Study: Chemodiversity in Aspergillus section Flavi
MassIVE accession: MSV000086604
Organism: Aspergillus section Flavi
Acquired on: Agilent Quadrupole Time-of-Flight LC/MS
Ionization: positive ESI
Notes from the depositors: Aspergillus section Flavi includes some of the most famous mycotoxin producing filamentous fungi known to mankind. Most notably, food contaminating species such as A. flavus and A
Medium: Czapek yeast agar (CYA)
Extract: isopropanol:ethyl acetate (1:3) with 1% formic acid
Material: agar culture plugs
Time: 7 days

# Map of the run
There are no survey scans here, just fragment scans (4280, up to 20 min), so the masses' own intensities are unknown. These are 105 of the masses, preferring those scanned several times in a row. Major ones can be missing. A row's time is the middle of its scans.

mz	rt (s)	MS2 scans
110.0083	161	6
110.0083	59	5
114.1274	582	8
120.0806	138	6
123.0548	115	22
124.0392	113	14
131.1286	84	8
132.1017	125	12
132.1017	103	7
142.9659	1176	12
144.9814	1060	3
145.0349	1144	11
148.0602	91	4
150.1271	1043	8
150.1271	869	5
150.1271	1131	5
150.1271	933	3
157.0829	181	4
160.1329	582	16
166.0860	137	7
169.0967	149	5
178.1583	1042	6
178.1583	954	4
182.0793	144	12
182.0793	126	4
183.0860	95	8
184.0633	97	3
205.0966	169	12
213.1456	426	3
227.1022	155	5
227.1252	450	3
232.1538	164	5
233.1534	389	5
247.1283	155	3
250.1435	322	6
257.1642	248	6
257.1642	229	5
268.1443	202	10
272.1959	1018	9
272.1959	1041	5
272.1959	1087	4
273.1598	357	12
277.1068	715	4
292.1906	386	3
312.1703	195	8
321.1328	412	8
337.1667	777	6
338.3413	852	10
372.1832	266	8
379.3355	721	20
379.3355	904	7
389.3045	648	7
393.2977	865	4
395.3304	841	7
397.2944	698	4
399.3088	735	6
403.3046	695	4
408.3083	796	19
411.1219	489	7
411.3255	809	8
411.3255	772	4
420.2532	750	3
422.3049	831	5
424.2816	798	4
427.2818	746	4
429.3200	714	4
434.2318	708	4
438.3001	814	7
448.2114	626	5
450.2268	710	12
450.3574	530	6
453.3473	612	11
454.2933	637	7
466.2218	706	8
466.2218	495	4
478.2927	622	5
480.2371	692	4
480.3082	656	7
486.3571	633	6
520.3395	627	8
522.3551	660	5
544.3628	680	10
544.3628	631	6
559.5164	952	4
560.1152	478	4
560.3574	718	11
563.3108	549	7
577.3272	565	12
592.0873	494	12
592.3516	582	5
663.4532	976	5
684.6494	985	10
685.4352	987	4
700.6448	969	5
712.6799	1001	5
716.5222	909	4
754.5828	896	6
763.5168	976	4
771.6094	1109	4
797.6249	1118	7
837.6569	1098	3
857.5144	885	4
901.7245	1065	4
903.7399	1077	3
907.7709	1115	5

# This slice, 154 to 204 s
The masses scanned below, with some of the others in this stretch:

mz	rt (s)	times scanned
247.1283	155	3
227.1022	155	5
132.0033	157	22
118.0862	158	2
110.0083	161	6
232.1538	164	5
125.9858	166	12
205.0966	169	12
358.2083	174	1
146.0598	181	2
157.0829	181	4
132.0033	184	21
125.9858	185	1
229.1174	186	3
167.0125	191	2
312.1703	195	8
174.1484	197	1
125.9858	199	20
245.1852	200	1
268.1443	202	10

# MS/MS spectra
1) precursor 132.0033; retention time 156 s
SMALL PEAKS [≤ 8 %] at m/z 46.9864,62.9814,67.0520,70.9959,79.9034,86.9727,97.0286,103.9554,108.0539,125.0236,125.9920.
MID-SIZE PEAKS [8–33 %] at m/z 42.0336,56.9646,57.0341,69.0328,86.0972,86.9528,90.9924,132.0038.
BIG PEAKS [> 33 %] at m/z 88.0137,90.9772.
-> Likely salt cluster ion: C3H4NO2Na2+. This scan alone may not settle the call. Estimated probability 0.95.

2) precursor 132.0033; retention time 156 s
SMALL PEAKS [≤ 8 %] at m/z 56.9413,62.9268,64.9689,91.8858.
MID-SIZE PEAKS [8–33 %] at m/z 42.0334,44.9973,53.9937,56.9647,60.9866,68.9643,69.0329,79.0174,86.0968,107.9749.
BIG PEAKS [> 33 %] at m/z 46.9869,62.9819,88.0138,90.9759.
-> Likely salt cluster ion: C3H4NO2Na2+. Estimated probability 0.97.

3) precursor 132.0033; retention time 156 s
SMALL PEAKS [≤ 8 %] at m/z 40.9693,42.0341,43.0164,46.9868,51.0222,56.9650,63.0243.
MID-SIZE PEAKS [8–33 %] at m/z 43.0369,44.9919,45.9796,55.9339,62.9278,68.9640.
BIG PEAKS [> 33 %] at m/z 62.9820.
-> Likely inorganic or metal-containing ion. Estimated probability 0.80.

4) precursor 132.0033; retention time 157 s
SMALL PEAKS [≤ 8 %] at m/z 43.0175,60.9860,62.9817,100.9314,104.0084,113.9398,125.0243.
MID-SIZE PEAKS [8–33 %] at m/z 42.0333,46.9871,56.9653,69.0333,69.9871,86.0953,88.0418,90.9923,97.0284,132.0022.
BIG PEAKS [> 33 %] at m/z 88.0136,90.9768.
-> Likely salt cluster ion: C3H4NO2Na2+. This scan alone may not settle the call. Estimated probability 0.95.

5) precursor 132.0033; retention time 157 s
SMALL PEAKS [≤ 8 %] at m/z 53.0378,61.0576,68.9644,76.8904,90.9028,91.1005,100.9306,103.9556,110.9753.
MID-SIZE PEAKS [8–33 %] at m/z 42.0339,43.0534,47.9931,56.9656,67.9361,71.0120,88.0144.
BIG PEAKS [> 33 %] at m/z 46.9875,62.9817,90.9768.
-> Likely inorganic or metal-containing ion. Estimated probability 0.80.

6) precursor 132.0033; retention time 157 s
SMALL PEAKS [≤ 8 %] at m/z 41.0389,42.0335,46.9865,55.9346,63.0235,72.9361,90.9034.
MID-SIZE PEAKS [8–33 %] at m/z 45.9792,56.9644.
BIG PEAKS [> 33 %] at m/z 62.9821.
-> Likely inorganic or metal-containing ion. Estimated probability 0.80.

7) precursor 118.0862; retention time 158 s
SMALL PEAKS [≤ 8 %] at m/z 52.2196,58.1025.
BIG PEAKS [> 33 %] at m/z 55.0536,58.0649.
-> The ion is C5H12NO2+. This scan alone may not settle the call. Estimated probability 0.98.
Peak formulas, by exact mass: 55.0536 C4H7+; 58.0649 C3H8N+

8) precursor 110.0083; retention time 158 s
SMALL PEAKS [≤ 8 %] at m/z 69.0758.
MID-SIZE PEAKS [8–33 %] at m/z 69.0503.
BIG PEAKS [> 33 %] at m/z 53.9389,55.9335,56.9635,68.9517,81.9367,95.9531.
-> Likely inorganic or metal-containing ion. Estimated probability 0.65.

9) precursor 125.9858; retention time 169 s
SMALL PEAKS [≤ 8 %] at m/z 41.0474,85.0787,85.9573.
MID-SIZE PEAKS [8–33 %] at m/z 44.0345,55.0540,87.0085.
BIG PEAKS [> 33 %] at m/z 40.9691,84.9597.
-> Likely inorganic or metal-containing ion. Estimated probability 0.80.

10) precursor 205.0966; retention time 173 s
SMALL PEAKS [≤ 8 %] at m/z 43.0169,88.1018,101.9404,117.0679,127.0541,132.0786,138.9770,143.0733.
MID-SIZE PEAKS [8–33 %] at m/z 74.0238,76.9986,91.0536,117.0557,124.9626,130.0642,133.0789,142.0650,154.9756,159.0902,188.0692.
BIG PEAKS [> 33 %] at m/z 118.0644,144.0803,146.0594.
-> [M+H]+ of C11H12N2O2, probably Tryptophan, NC(Cc1c[nH]c2ccccc12)C(=O)O. Estimated probability 0.76. Likely class: Indoles and derivatives. This scan alone may not settle the call.
Chance of each structure for C11H12N2O2 [M+H]+: 76% Tryptophan, NC(Cc1c[nH]c2ccccc12)C(=O)O; 24% none of these
Peak formulas, by exact mass: 43.0169 C2H3O+; 74.0238 C2H4NO2+; 91.0536 C7H7+; 118.0644 C8H8N+ (piece *c1c[nH]c2ccccc12); 127.0541 C10H7+; 130.0642 C9H8N+ indolylmethyl (quinolinium); 142.0650 C10H8N+; 144.0803 C10H10N+; 146.0594 C9H8NO+

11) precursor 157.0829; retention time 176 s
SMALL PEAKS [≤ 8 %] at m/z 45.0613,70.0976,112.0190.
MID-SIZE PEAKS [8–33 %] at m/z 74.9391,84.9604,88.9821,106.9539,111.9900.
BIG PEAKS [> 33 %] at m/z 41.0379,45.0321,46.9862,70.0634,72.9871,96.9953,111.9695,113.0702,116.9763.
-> Likely inorganic or metal-containing ion. This scan alone may not settle the call. Estimated probability 0.78.

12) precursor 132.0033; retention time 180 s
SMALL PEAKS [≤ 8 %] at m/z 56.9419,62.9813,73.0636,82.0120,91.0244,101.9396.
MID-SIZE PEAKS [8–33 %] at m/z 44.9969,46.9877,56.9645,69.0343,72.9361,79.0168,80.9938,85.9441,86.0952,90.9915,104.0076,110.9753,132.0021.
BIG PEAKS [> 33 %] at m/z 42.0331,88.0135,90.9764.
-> Likely inorganic or metal-containing ion. This scan alone may not settle the call. Estimated probability 0.78.

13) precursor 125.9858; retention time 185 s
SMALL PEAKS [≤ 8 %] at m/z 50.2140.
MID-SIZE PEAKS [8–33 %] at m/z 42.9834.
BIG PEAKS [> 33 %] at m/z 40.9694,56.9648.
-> Likely inorganic or metal-containing ion. This scan alone may not settle the call. Estimated probability 0.77.

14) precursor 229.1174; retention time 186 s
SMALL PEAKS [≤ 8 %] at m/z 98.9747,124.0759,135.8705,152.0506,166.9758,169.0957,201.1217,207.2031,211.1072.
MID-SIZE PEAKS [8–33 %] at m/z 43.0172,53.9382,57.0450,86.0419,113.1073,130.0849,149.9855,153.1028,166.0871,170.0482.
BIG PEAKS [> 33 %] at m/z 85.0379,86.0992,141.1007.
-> The ion is C10H17N2O4+. This scan alone may not settle the call.

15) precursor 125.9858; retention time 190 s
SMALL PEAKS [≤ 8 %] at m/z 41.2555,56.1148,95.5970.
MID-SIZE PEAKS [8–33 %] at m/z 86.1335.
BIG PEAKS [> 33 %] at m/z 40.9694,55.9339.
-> Likely inorganic or metal-containing ion. Estimated probability 0.80.

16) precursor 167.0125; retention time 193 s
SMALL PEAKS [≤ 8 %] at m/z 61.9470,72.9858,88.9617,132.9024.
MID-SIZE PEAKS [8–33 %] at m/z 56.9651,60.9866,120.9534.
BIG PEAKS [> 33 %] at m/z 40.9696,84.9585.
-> Likely inorganic or metal-containing ion. Estimated probability 0.80.

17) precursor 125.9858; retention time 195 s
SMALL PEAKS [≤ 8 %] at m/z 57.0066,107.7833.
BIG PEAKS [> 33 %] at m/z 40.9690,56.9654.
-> Likely inorganic or metal-containing ion. This scan alone may not settle the call. Estimated probability 0.78.

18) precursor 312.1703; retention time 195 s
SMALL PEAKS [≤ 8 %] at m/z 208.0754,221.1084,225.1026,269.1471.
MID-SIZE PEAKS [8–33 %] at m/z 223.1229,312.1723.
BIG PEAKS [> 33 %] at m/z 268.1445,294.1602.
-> The ion is C18H22N3O2+. Estimated probability 1.00.
Peak formulas, by exact mass: 208.0754 C14H10NO+; 223.1229 C15H15N2+; 225.1026 C14H13N2O+; 268.1445 C16H18N3O+; 294.1602 C18H20N3O+; 312.1723 C18H22N3O2+ (precursor)

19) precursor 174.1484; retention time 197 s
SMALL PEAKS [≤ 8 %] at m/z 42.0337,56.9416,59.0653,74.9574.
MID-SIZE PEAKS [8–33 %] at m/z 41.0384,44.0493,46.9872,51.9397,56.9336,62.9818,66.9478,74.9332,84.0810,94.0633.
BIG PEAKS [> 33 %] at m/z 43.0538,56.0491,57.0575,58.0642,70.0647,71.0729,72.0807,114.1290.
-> Ion C9H20NO2+, likely [M+H]+ of C9H19NO2; structure open. Estimated probability 0.78.
Peak formulas, by exact mass: 41.0384 C3H5+; 42.0337 C2H4N+; 43.0538 C3H7+; 44.0493 C2H6N+; 56.0491 C3H6N+; 58.0642 C3H8N+; 70.0647 C4H8N+; 72.0807 C4H10N+; 84.0810 C5H10N+

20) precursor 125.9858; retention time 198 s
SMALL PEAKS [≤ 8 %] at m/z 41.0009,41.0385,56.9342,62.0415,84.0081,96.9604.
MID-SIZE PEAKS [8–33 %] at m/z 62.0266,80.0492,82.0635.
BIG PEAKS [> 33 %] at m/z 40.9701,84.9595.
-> Likely inorganic or metal-containing ion. Estimated probability 0.80.

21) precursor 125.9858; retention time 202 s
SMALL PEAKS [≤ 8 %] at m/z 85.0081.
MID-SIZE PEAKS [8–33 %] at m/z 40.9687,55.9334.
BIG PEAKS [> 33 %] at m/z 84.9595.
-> Likely inorganic or metal-containing ion. Estimated probability 0.80.

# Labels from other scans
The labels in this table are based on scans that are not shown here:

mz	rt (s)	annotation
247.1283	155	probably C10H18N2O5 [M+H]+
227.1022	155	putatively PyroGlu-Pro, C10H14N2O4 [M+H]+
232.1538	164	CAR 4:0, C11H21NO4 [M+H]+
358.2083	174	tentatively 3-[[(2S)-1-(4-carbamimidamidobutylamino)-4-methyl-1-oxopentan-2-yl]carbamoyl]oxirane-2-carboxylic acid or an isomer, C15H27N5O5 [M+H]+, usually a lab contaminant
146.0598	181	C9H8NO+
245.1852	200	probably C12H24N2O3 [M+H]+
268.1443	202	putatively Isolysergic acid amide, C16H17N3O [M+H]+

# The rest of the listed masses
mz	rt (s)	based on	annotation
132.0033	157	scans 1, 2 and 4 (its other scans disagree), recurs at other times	probably a salt cluster ion (perhaps background, or a peak's tail)
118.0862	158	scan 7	probably C5H12NO2+
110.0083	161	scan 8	probably an inorganic or metal-containing ion
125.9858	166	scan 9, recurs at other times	probably an inorganic or metal-containing ion (perhaps background, or a peak's tail)
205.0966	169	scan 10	likely Tryptophan, C11H12N2O2 [M+H]+
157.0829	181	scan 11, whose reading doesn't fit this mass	no label
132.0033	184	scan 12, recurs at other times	probably an inorganic or metal-containing ion (perhaps background, or a peak's tail)
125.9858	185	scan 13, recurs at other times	probably an inorganic or metal-containing ion (perhaps background, or a peak's tail)
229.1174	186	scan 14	probably C10H17N2O4+
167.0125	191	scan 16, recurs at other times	probably an inorganic or metal-containing ion (perhaps background, or a peak's tail)
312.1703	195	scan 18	C18H22N3O2+
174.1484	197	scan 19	probably C9H19NO2 [M+H]+
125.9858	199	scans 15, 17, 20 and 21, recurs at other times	probably an inorganic or metal-containing ion (perhaps background, or a peak's tail)